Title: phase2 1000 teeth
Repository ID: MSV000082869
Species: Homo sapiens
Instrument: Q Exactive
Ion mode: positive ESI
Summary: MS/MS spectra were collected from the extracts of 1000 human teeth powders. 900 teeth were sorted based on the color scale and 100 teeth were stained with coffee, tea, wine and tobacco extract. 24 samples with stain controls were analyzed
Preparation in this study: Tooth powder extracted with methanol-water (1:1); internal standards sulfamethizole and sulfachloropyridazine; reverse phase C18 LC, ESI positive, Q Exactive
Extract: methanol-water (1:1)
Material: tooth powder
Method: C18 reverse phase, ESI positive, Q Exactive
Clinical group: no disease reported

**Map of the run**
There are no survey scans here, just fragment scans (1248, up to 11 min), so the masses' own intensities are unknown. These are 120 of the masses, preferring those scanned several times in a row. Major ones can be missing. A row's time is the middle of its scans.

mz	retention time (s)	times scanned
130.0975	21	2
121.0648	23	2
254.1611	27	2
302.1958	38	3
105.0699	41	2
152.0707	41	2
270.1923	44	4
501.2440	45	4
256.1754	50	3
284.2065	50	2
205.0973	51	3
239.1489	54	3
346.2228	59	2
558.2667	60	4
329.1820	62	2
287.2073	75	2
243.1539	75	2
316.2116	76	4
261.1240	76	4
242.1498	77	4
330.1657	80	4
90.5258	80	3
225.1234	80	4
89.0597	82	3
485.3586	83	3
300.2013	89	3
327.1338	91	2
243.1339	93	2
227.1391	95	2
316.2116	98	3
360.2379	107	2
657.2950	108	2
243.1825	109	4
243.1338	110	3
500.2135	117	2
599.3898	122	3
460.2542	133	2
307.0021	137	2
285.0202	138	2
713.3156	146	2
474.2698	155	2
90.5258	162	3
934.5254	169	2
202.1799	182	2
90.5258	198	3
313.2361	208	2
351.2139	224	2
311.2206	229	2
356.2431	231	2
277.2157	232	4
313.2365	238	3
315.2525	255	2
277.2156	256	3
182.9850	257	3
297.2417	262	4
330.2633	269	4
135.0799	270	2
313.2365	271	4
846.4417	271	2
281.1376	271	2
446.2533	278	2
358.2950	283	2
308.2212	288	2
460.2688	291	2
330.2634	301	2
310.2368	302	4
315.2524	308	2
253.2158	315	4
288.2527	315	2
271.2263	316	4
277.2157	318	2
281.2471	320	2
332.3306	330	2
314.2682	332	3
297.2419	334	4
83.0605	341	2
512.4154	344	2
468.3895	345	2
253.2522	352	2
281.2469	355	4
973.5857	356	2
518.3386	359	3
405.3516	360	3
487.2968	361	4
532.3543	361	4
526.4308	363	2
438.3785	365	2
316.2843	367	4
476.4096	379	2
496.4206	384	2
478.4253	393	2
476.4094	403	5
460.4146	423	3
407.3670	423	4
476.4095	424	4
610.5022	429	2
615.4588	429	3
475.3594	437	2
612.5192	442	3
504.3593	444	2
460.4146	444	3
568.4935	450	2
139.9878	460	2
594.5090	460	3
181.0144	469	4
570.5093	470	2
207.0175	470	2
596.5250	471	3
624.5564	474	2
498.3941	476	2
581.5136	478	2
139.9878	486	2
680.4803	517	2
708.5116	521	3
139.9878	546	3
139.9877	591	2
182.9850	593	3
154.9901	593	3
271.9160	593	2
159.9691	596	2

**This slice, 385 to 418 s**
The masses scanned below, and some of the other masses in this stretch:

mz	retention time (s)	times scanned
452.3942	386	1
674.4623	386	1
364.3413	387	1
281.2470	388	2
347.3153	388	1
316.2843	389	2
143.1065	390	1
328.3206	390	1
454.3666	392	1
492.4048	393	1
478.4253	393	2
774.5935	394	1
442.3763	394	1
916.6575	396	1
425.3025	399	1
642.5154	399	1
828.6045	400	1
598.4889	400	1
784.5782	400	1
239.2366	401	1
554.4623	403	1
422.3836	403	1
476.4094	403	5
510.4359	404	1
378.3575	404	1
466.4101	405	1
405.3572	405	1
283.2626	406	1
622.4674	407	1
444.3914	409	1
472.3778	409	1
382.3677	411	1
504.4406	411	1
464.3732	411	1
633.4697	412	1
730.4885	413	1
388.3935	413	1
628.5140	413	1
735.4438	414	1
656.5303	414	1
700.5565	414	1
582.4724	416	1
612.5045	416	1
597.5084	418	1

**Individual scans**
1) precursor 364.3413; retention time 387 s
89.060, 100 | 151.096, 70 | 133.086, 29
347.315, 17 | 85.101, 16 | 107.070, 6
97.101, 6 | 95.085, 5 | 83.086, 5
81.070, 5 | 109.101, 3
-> Tentatively 2-[2-(2-tetradecoxyethoxy)ethoxy]ethanol, CCCCCCCCCCCCCCOCCOCCOCCO or a related isomer (C20H42O4, [M+NH4]+). Likely class: Organooxygen compounds.
Assigned peaks: m/z 81.070 C6H9+ | m/z 83.086 C6H11+ | m/z 85.101 C6H13+ | m/z 95.085 C7H11+ | m/z 97.101 C7H13+ | m/z 107.070 C4H11O3+ | m/z 151.096 C6H15O4+ | m/z 347.315 C20H43O4+ (NH3 lost)

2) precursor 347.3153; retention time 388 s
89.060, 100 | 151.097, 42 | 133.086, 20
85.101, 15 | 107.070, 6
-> Elutes with scan 1, and together they fit one molecule, C20H42O4, as [M+NH4]+ there and [M+H]+ here. That would make the ion C20H43O4+.
Assigned peaks: m/z 85.101 C6H13+ | m/z 107.070 C4H11O3+ | m/z 151.097 C6H15O4+

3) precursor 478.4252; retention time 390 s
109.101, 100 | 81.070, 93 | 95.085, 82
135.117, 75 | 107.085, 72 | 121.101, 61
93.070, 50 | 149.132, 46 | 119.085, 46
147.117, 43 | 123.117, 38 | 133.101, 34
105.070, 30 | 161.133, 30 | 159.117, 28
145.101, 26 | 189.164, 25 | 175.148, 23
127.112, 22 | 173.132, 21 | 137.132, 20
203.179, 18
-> Likely formula C30H52O3 ([M+NH4]+, ion C30H56NO3+). Likely class: Prenol lipids.
Candidates for C30H52O3 [M+NH4]+, with the chance of each: Protopanaxadiol, CC(C)=CCCC(C)(O)C1CCC2(C)C1C(O)CC1C3(C)CCC(O)C(C)(C)C3CCC12C (0.11) | Cycloartane-3,24,25-triol, CC(CCC(O)C(C)(C)O)C1CCC2(C)C3CCC4C(C)(C)C(O)CCC45CC35CCC12C (0.06) | CC(=CCCC=C(C)CCC1C2(C)CCC(O2)C1(C)C)CCC=C(C)CCC(O)C(C)(C)O (0.04) | Panaxadiol, CC1(C)CCCC(C)(C2CCC3(C)C2C(O)CC2C4(C)CCC(O)C(C)(C)C4CCC23C)O1 (0.04) | not listed (0.75)
Assigned peaks: m/z 81.070 C6H9+ | m/z 93.070 C7H9+ | m/z 95.085 C7H11+ | m/z 105.070 C8H9+ | m/z 107.085 C8H11+ | m/z 109.101 C8H13+ | m/z 119.085 C9H11+ | m/z 121.101 C9H13+ | m/z 123.117 C9H15+ | m/z 127.112 C8H15O+ | m/z 133.101 C10H13+ | m/z 135.117 C10H15+ | m/z 137.132 C10H17+ | m/z 145.101 C11H13+ | m/z 147.117 C11H15+ | m/z 149.132 C11H17+ | m/z 159.117 C12H15+ | m/z 161.133 C12H17+ | m/z 173.132 C13H17+ | m/z 175.148 C13H19+ | m/z 189.164 C14H21+ | m/z 203.179 C15H23+

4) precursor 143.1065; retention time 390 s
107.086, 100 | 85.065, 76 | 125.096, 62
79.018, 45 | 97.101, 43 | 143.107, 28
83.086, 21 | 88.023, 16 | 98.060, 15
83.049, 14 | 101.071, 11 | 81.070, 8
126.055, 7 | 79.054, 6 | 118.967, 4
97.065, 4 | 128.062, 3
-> Ion formula C8H15O2+; adduct and structure open.
Assigned peaks: m/z 79.054 C6H7+ | m/z 81.070 C6H9+ (C2H6O2 lost) | m/z 83.049 C5H7O+ (C3H8O lost) | m/z 83.086 C6H11+ (C2H4O2 lost) | m/z 85.065 C5H9O+ (C3H6O lost) | m/z 97.101 C7H13+ (CH2O2 lost) | m/z 107.086 C8H11+ (2 H2O lost) | m/z 125.096 C8H13O+ (H2O lost) | m/z 143.107 precursor

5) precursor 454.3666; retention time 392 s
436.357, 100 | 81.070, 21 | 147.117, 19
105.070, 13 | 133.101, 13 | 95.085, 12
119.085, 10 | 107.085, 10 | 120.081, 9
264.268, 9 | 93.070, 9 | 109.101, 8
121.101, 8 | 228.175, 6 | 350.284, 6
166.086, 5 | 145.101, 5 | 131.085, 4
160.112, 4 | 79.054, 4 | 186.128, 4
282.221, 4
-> Ion formula C30H48NO2+; adduct and structure open.
Assigned peaks: m/z 81.070 C6H9+ | m/z 93.070 C7H9+ | m/z 95.085 C7H11+ | m/z 105.070 C8H9+ | m/z 107.085 C8H11+ | m/z 109.101 C8H13+ | m/z 119.085 C9H11+ | m/z 120.081 C8H10N+ | m/z 121.101 C9H13+ | m/z 131.085 C10H11+ | m/z 133.101 C10H13+ | m/z 145.101 C11H13+ | m/z 147.117 C11H15+ | m/z 166.086 C9H12NO2+ | m/z 228.175 C16H22N+ | m/z 264.268 C18H34N+ | m/z 350.284 C25H36N+ | m/z 436.357 C30H46NO+ (H2O lost)

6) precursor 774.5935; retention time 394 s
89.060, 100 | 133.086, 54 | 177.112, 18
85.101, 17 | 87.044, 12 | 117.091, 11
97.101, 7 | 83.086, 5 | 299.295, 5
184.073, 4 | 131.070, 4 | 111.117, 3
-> Likely formula C39H80O13 ([M+NH4]+, ion C39H84NO13+). Likely class: Organooxygen compounds.
Candidates for C39H80O13 [M+NH4]+, with the chance of each: CCCCCCCCCCCCCCCOCCOCCOCCOCCOCCOCCOCCOCCOCCOCCOCCOCCO (0.49) | not listed (0.51)
Assigned peaks: m/z 83.086 C6H11+ | m/z 85.101 C6H13+ | m/z 87.044 C4H7O2+ | m/z 89.060 C4H9O2+ | m/z 97.101 C7H13+ | m/z 117.091 C6H13O2+ | m/z 133.086 C6H13O3+ | m/z 177.112 C8H17O4+ | m/z 299.295 C19H39O2+

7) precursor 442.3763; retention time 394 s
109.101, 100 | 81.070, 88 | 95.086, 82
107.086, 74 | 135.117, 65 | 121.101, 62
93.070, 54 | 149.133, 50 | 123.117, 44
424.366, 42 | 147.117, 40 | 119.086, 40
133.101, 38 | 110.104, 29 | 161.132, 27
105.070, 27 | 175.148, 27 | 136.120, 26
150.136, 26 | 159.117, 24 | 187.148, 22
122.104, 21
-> Ion formula C30H49O2+; adduct and structure open. Likely class: Prenol lipids. What was isolated is the M+1 isotope of that ion.

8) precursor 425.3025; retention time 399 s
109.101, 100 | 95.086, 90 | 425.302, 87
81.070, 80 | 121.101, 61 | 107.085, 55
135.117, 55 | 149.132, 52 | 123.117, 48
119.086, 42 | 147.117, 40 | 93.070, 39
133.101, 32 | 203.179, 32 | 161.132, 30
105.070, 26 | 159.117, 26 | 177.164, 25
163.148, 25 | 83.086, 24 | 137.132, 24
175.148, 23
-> Ion formula C28H41O3+; adduct and structure open.
Assigned peaks: m/z 81.070 C6H9+ | m/z 83.086 C6H11+ | m/z 93.070 C7H9+ | m/z 95.086 C7H11+ | m/z 105.070 C8H9+ | m/z 107.085 C8H11+ | m/z 109.101 C8H13+ | m/z 119.086 C9H11+ | m/z 121.101 C9H13+ | m/z 123.117 C9H15+ | m/z 133.101 C10H13+ | m/z 135.117 C10H15+ | m/z 137.132 C10H17+ | m/z 147.117 C11H15+ | m/z 149.132 C11H17+ | m/z 159.117 C12H15+ | m/z 161.132 C12H17+ | m/z 163.148 C12H19+ | m/z 175.148 C13H19+ | m/z 177.164 C13H21+ | m/z 203.179 C15H23+ | m/z 425.302 precursor

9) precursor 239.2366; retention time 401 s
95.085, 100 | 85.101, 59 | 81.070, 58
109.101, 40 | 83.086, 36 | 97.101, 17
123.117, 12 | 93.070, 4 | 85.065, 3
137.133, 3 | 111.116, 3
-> Ion formula C16H31O+; adduct and structure open. Likely class: Fatty Acyls.
Assigned peaks: m/z 81.070 C6H9+ | m/z 83.086 C6H11+ | m/z 85.101 C6H13+ | m/z 95.085 C7H11+ | m/z 97.101 C7H13+ | m/z 109.101 C8H13+ | m/z 123.117 C9H15+

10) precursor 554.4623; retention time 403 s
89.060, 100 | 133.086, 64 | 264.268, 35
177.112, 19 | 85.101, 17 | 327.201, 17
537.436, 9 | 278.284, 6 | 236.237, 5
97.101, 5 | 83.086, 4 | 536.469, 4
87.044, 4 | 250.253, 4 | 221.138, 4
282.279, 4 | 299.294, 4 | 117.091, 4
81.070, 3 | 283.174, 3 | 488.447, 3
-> Ion formula C29H64NO8+; adduct and structure open. Likely class: Organooxygen compounds.
Assigned peaks: m/z 83.086 C6H11+ | m/z 85.101 C6H13+ | m/z 87.044 C4H7O2+ | m/z 97.101 C7H13+ | m/z 236.237 C16H30N+ | m/z 250.253 C17H32N+ | m/z 264.268 C18H34N+ | m/z 278.284 C19H36N+ | m/z 327.201 C14H31O8+ | m/z 537.436 C29H61O8+ (NH3 lost)

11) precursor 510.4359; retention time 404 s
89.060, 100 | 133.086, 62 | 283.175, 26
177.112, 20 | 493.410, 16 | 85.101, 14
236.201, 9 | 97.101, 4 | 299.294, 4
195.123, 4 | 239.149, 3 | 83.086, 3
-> Likely formula C27H56O7 ([M+NH4]+, ion C27H60NO7+). Likely class: Organooxygen compounds.
Candidates for C27H56O7 [M+NH4]+, with the chance of each: CCCCCCCCCCCCCCCOCCOCCOCCOCCOCCOCCO (0.50) | not listed (0.50)
Assigned peaks: m/z 85.101 C6H13+ | m/z 97.101 C7H13+ | m/z 236.201 C15H26NO+ | m/z 283.175 C12H27O7+ | m/z 493.410 C27H57O7+ (NH3 lost)

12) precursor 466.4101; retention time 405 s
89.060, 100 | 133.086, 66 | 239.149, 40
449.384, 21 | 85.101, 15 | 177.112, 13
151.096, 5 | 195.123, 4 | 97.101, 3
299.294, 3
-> Tentatively CCCCCCCCCCCCCCCOCCOCCOCCOCCOCCO or a related isomer (C25H52O6, [M+NH4]+). Likely class: Organooxygen compounds.
Assigned peaks: m/z 85.101 C6H13+ | m/z 151.096 C6H15O4+ | m/z 195.123 C8H19O5+ | m/z 239.149 C10H23O6+ | m/z 449.384 C25H53O6+ (NH3 lost)

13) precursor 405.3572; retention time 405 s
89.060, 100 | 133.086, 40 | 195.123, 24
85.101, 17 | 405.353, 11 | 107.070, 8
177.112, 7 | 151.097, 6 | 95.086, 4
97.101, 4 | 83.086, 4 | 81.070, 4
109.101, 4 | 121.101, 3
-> Tentatively 2-[2-[2-(2-pentadecoxyethoxy)ethoxy]ethoxy]ethanol, CCCCCCCCCCCCCCCOCCOCCOCCOCCO or a related isomer (C23H48O5, [M+H]+). Likely class: Organooxygen compounds.
Assigned peaks: m/z 85.101 C6H13+ | m/z 95.086 C7H11+ | m/z 97.101 C7H13+ | m/z 107.070 C4H11O3+ | m/z 151.097 C6H15O4+ | m/z 195.123 C8H19O5+ | m/z 405.353 precursor

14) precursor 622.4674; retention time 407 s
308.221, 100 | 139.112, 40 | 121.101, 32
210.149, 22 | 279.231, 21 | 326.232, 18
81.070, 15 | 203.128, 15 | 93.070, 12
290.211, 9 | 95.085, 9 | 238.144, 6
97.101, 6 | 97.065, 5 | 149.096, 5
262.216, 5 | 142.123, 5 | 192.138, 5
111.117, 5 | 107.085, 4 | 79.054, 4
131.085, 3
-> Ion formula probably C36H64NO7+.
Assigned peaks: m/z 79.054 C6H7+ | m/z 81.070 C6H9+ | m/z 93.070 C7H9+ | m/z 95.085 C7H11+ | m/z 97.065 C6H9O+ | m/z 97.101 C7H13+ | m/z 107.085 C8H11+ | m/z 111.117 C8H15+ | m/z 121.101 C9H13+ | m/z 139.112 C9H15O+ | m/z 142.123 C8H16NO+ | m/z 149.096 C10H13O+ | m/z 192.138 C12H18NO+ | m/z 203.128 C10H19O4+ | m/z 210.149 C12H20NO2+ | m/z 238.144 C13H20NO3+ | m/z 262.216 C17H28NO+ | m/z 279.231 C18H31O2+ | m/z 290.211 C18H28NO2+ | m/z 308.221 C18H30NO3+ | m/z 326.232 C18H32NO4+

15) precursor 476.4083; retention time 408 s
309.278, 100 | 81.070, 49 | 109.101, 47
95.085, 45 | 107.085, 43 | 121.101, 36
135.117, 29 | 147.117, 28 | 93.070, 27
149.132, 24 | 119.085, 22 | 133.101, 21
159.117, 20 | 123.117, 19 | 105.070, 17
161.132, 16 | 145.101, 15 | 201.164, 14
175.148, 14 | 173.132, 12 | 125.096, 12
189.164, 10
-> Ion formula C30H54NO3+; adduct and structure open.
Assigned peaks: m/z 81.070 C6H9+ | m/z 93.070 C7H9+ | m/z 95.085 C7H11+ | m/z 105.070 C8H9+ | m/z 107.085 C8H11+ | m/z 109.101 C8H13+ | m/z 119.085 C9H11+ | m/z 121.101 C9H13+ | m/z 123.117 C9H15+ | m/z 125.096 C8H13O+ | m/z 133.101 C10H13+ | m/z 135.117 C10H15+ | m/z 145.101 C11H13+ | m/z 147.117 C11H15+ | m/z 149.132 C11H17+ | m/z 159.117 C12H15+ | m/z 161.132 C12H17+ | m/z 173.132 C13H17+ | m/z 175.148 C13H19+ | m/z 189.164 C14H21+ | m/z 201.164 C15H21+ | m/z 309.278 C20H37O2+

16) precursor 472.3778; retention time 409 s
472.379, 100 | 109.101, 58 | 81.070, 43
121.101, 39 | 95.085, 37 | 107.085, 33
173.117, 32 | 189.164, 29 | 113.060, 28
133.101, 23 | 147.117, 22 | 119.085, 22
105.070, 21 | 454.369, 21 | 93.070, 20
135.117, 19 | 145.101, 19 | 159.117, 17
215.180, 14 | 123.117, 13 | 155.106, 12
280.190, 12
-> Ion formula C30H50NO3+; adduct and structure open.
Assigned peaks: m/z 81.070 C6H9+ | m/z 93.070 C7H9+ | m/z 95.085 C7H11+ | m/z 105.070 C8H9+ | m/z 107.085 C8H11+ | m/z 109.101 C8H13+ | m/z 113.060 C6H9O2+ | m/z 119.085 C9H11+ | m/z 121.101 C9H13+ | m/z 123.117 C9H15+ | m/z 133.101 C10H13+ | m/z 135.117 C10H15+ | m/z 145.101 C11H13+ | m/z 147.117 C11H15+ | m/z 155.106 C9H15O2+ | m/z 159.117 C12H15+ | m/z 173.117 C9H17O3+ | m/z 189.164 C14H21+ | m/z 215.180 C16H23+ | m/z 280.190 C16H26NO3+ | m/z 454.369 C30H48NO2+ (H2O lost) | m/z 472.379 precursor

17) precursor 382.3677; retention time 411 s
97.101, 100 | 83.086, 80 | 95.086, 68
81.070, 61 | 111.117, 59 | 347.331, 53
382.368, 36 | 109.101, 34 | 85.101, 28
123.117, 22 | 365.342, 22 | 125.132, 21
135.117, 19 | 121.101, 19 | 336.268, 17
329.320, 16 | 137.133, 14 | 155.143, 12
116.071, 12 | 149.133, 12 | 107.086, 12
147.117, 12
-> Ion formula C24H48NO2+; adduct and structure open.
Assigned peaks: m/z 81.070 C6H9+ | m/z 83.086 C6H11+ | m/z 85.101 C6H13+ | m/z 95.086 C7H11+ | m/z 97.101 C7H13+ | m/z 107.086 C8H11+ | m/z 109.101 C8H13+ | m/z 111.117 C8H15+ | m/z 116.071 C5H10NO2+ | m/z 121.101 C9H13+ | m/z 123.117 C9H15+ | m/z 125.132 C9H17+ | m/z 135.117 C10H15+ | m/z 137.133 C10H17+ | m/z 147.117 C11H15+ | m/z 149.133 C11H17+ | m/z 155.143 C10H19O+ | m/z 329.320 C24H41+ (2 H2O + NH3 lost) | m/z 347.331 C24H43O+ (H2O + NH3 lost) | m/z 365.342 C24H45O2+ (NH3 lost) | m/z 382.368 precursor

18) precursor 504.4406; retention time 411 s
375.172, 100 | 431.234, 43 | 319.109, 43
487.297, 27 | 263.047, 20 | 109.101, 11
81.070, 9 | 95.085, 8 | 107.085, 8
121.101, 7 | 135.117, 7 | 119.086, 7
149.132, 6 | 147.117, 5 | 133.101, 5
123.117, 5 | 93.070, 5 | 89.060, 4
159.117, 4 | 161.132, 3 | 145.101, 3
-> Likely formula C32H54O3 ([M+NH4]+, ion C32H58NO3+). Some main peaks are unassigned, so the spectrum may be mixed.

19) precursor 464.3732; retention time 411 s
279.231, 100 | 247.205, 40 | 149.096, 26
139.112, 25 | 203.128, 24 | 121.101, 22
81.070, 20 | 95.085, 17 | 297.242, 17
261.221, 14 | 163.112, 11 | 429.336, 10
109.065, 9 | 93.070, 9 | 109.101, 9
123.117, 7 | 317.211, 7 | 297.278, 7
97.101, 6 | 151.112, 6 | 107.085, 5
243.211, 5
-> Ion formula C28H50NO4+; adduct and structure open.
Assigned peaks: m/z 81.070 C6H9+ | m/z 93.070 C7H9+ | m/z 95.085 C7H11+ | m/z 97.101 C7H13+ | m/z 107.085 C8H11+ | m/z 109.065 C7H9O+ | m/z 109.101 C8H13+ | m/z 121.101 C9H13+ | m/z 123.117 C9H15+ | m/z 139.112 C9H15O+ | m/z 149.096 C10H13O+ | m/z 151.112 C10H15O+ | m/z 163.112 C11H15O+ | m/z 203.128 C10H19O4+ | m/z 243.211 C18H27+ | m/z 247.205 C17H27O+ | m/z 261.221 C18H29O+ | m/z 279.231 C18H31O2+ | m/z 297.242 C18H33O3+ | m/z 297.278 C19H37O2+ | m/z 429.336 C28H45O3+ (H2O + NH3 lost)

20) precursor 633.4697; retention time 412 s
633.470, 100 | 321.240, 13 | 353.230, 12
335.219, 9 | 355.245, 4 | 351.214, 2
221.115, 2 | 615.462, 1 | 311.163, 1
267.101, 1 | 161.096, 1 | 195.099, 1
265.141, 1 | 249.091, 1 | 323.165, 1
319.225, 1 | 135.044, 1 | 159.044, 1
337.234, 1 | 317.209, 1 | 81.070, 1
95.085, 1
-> Likely formula C36H66O7 ([M+Na]+, ion C36H66NaO7+). Likely class: Fatty Acyls.
Candidates for C36H66O7 [M+Na]+, with the chance of each: CCCCCCC(O)CC=CCCCCCCCC(=O)OOOC(=O)CCCCCCCC=CCC(O)CCCCCC (0.17) | CCCCCC=CCC(O)C(O)CCCCCCCC(=O)OOC(=O)CCCCCCCC=CCC(O)CCCCCC (in silico) (0.13) | not listed (0.70)
Assigned peaks: m/z 81.070 C6H9+ | m/z 95.085 C7H11+ | m/z 135.044 C8H7O2+ | m/z 159.044 C10H7O2+ | m/z 161.096 C11H13O+ | m/z 195.099 C9H16NaO3+ | m/z 221.115 C11H18NaO3+ | m/z 265.141 C13H22NaO4+ | m/z 317.209 C18H30NaO3+ | m/z 319.225 C18H32NaO3+ | m/z 321.240 C18H34NaO3+ | m/z 335.219 C18H32NaO4+ | m/z 337.234 C18H34NaO4+ | m/z 351.214 C18H32NaO5+ | m/z 353.230 C18H34NaO5+ | m/z 355.245 C18H36NaO5+ | m/z 615.462 C36H64NaO6+ (H2O lost) | m/z 633.470 precursor

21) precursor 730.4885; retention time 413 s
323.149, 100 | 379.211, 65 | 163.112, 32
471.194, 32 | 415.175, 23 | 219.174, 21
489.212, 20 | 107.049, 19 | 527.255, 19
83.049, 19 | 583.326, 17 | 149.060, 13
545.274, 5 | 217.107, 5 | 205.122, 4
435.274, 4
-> Likely formula C42H64O9 ([M+NH4]+, ion C42H68NO9+). Likely class: Benzene and substituted derivatives.
Candidates for C42H64O9 [M+NH4]+, with the chance of each: CCC(=O)OCC(CO)(COC(=O)CCc1cc(C(C)(C)C)c(O)c(C(C)(C)C)c1)COC(=O)CCc1cc(C(C)(C)C)c(O)c(C(C)(C)C)c1 (in silico) (0.12) | CC(C)(C)c1cc(CCC(=O)OCC(CO)(COCC2CO2)COC(=O)CCc2cc(C(C)(C)C)c(O)c(C(C)(C)C)c2)cc(C(C)(C)C)c1O (in silico) (0.08) | not listed (0.80)
Assigned peaks: m/z 83.049 C5H7O+ | m/z 107.049 C7H7O+ | m/z 149.060 C9H9O2+ | m/z 163.112 C11H15O+ | m/z 205.122 C13H17O2+ | m/z 217.107 C10H17O5+ | m/z 219.174 C15H23O+ | m/z 323.149 C17H23O6+ | m/z 379.211 C21H31O6+ | m/z 415.175 C23H27O7+ | m/z 489.212 C26H33O9+ | m/z 545.274 C30H41O9+

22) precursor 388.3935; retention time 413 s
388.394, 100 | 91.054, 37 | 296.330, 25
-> Tentatively N-Benzyldimethylstearyl ammonium, CCCCCCCCCCCCCCCCCC[N+](C)(C)Cc1ccccc1 or a related isomer (C27H50N, [M]+). Likely class: Benzene and substituted derivatives.
Assigned peaks: m/z 91.054 C7H7+ | m/z 296.330 C20H42N+ (C7H8 lost) | m/z 388.394 precursor

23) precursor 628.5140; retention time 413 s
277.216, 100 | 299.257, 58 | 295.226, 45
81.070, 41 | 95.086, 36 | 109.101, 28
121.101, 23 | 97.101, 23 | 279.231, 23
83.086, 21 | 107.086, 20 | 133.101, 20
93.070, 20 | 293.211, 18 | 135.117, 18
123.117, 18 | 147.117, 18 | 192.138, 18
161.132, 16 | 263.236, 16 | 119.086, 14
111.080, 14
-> Elutes with scan 20, and the two masses fit one molecule, C36H66O7, as [M+Na]+ there and [M+NH4]+ here. That would make the ion C36H70NO7+.
Assigned peaks: m/z 81.070 C6H9+ | m/z 83.086 C6H11+ | m/z 93.070 C7H9+ | m/z 95.086 C7H11+ | m/z 97.101 C7H13+ | m/z 107.086 C8H11+ | m/z 109.101 C8H13+ | m/z 111.080 C7H11O+ | m/z 119.086 C9H11+ | m/z 121.101 C9H13+ | m/z 123.117 C9H15+ | m/z 133.101 C10H13+ | m/z 135.117 C10H15+ | m/z 147.117 C11H15+ | m/z 161.132 C12H17+ | m/z 192.138 C12H18NO+ | m/z 263.236 C18H31O+ | m/z 277.216 C18H29O2+ | m/z 279.231 C18H31O2+ | m/z 293.211 C18H29O3+ | m/z 295.226 C18H31O3+ | m/z 299.257 C18H35O3+

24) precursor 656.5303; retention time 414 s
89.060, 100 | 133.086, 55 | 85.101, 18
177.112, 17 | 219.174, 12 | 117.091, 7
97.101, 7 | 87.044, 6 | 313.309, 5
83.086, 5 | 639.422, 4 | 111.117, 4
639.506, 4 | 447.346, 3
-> Tentatively CCCCCCCCCCCCCCCCOCCOCCOCCOCCOCCOCCOCCOCCOCCO or a related isomer (C34H70O10, [M+NH4]+). Likely class: Organooxygen compounds.
Assigned peaks: m/z 83.086 C6H11+ | m/z 85.101 C6H13+ | m/z 87.044 C4H7O2+ | m/z 97.101 C7H13+ | m/z 117.091 C6H13O2+ | m/z 219.174 C15H23O+ | m/z 313.309 C20H41O2+

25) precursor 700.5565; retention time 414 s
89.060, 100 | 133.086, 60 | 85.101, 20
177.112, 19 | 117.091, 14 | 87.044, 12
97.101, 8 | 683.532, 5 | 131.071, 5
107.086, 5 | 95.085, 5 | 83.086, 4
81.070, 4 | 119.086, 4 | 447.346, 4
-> Likely formula C36H74O11 ([M+NH4]+, ion C36H78NO11+). Likely class: Organooxygen compounds.
Candidates for C36H74O11 [M+NH4]+, with the chance of each: CCCCCCCCCCCCCCCCOCCOCCOCCOCCOCCOCCOCCOCCOCCOCCO (0.50) | not listed (0.50)
Assigned peaks: m/z 81.070 C6H9+ | m/z 83.086 C6H11+ | m/z 85.101 C6H13+ | m/z 87.044 C4H7O2+ | m/z 89.060 C4H9O2+ | m/z 95.085 C7H11+ | m/z 97.101 C7H13+ | m/z 107.086 C8H11+ | m/z 117.091 C6H13O2+ | m/z 119.086 C9H11+ | m/z 131.071 C6H11O3+ | m/z 133.086 C6H13O3+ | m/z 177.112 C8H17O4+ | m/z 683.532 C36H75O11+ (NH3 lost)

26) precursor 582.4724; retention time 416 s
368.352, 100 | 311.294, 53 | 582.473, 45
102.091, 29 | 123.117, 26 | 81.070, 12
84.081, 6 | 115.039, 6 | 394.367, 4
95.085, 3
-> Ion formula C34H64NO6+; adduct and structure open.
Assigned peaks: m/z 81.070 C6H9+ | m/z 84.081 C5H10N+ | m/z 102.091 C5H12NO+ | m/z 115.039 C5H7O3+ | m/z 123.117 C9H15+ | m/z 311.294 C20H39O2+ | m/z 368.352 C23H46NO2+ | m/z 394.367 C25H48NO2+ | m/z 582.473 precursor

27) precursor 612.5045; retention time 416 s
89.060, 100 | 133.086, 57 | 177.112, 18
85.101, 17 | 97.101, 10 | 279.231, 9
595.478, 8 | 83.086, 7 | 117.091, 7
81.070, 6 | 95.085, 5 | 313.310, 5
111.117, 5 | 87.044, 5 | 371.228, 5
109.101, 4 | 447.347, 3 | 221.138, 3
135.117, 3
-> Tentatively CCCCCCCCCCCCCCCCOCCOCCOCCOCCOCCOCCOCCOCCO or a related isomer (C32H66O9, [M+NH4]+). Likely class: Organooxygen compounds.
Assigned peaks: m/z 81.070 C6H9+ | m/z 83.086 C6H11+ | m/z 85.101 C6H13+ | m/z 87.044 C4H7O2+ | m/z 95.085 C7H11+ | m/z 97.101 C7H13+ | m/z 111.117 C8H15+ | m/z 117.091 C6H13O2+ | m/z 279.231 C18H31O2+ | m/z 313.310 C20H41O2+ | m/z 371.228 C16H35O9+ | m/z 595.478 C32H67O9+ (NH3 lost)

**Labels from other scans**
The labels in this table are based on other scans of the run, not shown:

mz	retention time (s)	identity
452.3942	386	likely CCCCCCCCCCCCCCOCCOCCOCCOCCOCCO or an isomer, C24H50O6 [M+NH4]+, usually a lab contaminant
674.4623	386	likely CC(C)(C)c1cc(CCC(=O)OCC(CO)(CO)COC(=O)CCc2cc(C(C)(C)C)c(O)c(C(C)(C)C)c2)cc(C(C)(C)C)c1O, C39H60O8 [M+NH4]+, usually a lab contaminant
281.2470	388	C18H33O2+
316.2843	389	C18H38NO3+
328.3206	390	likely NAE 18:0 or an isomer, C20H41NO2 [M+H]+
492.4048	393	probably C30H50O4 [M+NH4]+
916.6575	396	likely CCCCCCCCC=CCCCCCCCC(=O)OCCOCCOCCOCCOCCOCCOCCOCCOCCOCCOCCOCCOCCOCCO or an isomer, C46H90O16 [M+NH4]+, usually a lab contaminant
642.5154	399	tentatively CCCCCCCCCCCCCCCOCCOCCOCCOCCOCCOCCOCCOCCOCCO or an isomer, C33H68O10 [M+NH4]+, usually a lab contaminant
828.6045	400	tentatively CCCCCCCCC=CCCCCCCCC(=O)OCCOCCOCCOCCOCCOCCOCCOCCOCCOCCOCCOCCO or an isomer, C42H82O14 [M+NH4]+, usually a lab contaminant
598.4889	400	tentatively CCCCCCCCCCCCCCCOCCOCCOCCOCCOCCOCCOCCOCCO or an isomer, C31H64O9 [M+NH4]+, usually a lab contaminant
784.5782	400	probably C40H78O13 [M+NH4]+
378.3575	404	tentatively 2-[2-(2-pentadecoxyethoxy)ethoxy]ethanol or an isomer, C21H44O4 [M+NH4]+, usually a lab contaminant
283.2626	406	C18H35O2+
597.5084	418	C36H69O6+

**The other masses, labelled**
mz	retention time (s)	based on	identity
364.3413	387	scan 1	tentatively 2-[2-(2-tetradecoxyethoxy)ethoxy]ethanol or an isomer, C20H42O4 [M+NH4]+, usually a lab contaminant
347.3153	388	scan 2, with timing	probably [M+H]+ of the molecule that gives 364.3413 (tentatively 2-[2-(2-tetradecoxyethoxy)ethoxy]ethanol or an isomer), usually a lab contaminant
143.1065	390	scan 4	C8H15O2+
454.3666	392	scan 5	C30H48NO2+
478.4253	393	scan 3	probably C30H52O3 [M+NH4]+
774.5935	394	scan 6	probably C39H80O13 [M+NH4]+
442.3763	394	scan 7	perhaps an isotope peak of C30H49O2+
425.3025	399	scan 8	C28H41O3+
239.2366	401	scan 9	C16H31O+
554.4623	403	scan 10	C29H64NO8+, in a PEG-type series, so probably a contaminant
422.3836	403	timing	probably [M+NH4]+ of the molecule that gives 405.3572 (C23H48O5), usually a lab contaminant
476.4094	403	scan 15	C30H54NO3+
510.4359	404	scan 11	probably C27H56O7 [M+NH4]+, in a PEG-type series, so probably a contaminant
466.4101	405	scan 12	tentatively CCCCCCCCCCCCCCCOCCOCCOCCOCCOCCO or an isomer, C25H52O6 [M+NH4]+, usually a lab contaminant
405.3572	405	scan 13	tentatively 2-[2-[2-(2-pentadecoxyethoxy)ethoxy]ethoxy]ethanol or an isomer, C23H48O5 [M+H]+, usually a lab contaminant
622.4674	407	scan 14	tentatively C36H64NO7+
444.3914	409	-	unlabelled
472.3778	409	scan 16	C30H50NO3+
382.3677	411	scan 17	C24H48NO2+
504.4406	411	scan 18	probably C32H54O3 [M+NH4]+ (the spectrum may be mixed)
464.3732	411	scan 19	C28H50NO4+
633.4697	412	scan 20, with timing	probably [M+Na]+ of the molecule that gives 628.5140 (C36H66O7)
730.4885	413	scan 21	probably C42H64O9 [M+NH4]+
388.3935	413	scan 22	tentatively N-Benzyldimethylstearyl ammonium or an isomer, C27H50N [M]+, usually a lab contaminant
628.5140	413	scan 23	probably C36H66O7 [M+NH4]+
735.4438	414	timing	probably [M+Na]+ of the molecule that gives 730.4885 (C42H64O9)
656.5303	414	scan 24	tentatively CCCCCCCCCCCCCCCCOCCOCCOCCOCCOCCOCCOCCOCCOCCO or an isomer, C34H70O10 [M+NH4]+, usually a lab contaminant
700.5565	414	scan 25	probably C36H74O11 [M+NH4]+
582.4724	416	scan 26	C34H64NO6+
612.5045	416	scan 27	tentatively CCCCCCCCCCCCCCCCOCCOCCOCCOCCOCCOCCOCCOCCO or an isomer, C32H66O9 [M+NH4]+, usually a lab contaminant

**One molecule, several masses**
- At 387 s, 2 masses probably come from one molecule, tentatively 2-[2-(2-tetradecoxyethoxy)ethoxy]ethanol or an isomer (C20H42O4), usually a lab contaminant: 364.3413 [M+NH4]+ and 347.3153 [M+H]+.
- At 405 s, 2 masses probably come from one molecule, tentatively 2-[2-[2-(2-pentadecoxyethoxy)ethoxy]ethoxy]ethanol or an isomer (C23H48O5), usually a lab contaminant: 405.3572 [M+H]+ and 422.3836 [M+NH4]+.
- At 413 s, 2 masses probably come from one molecule, C42H64O9: 730.4885 [M+NH4]+ and 735.4438 [M+Na]+.
- At 413 s, 2 masses probably come from one molecule, C36H66O7: 628.5140 [M+NH4]+ and 633.4697 [M+Na]+.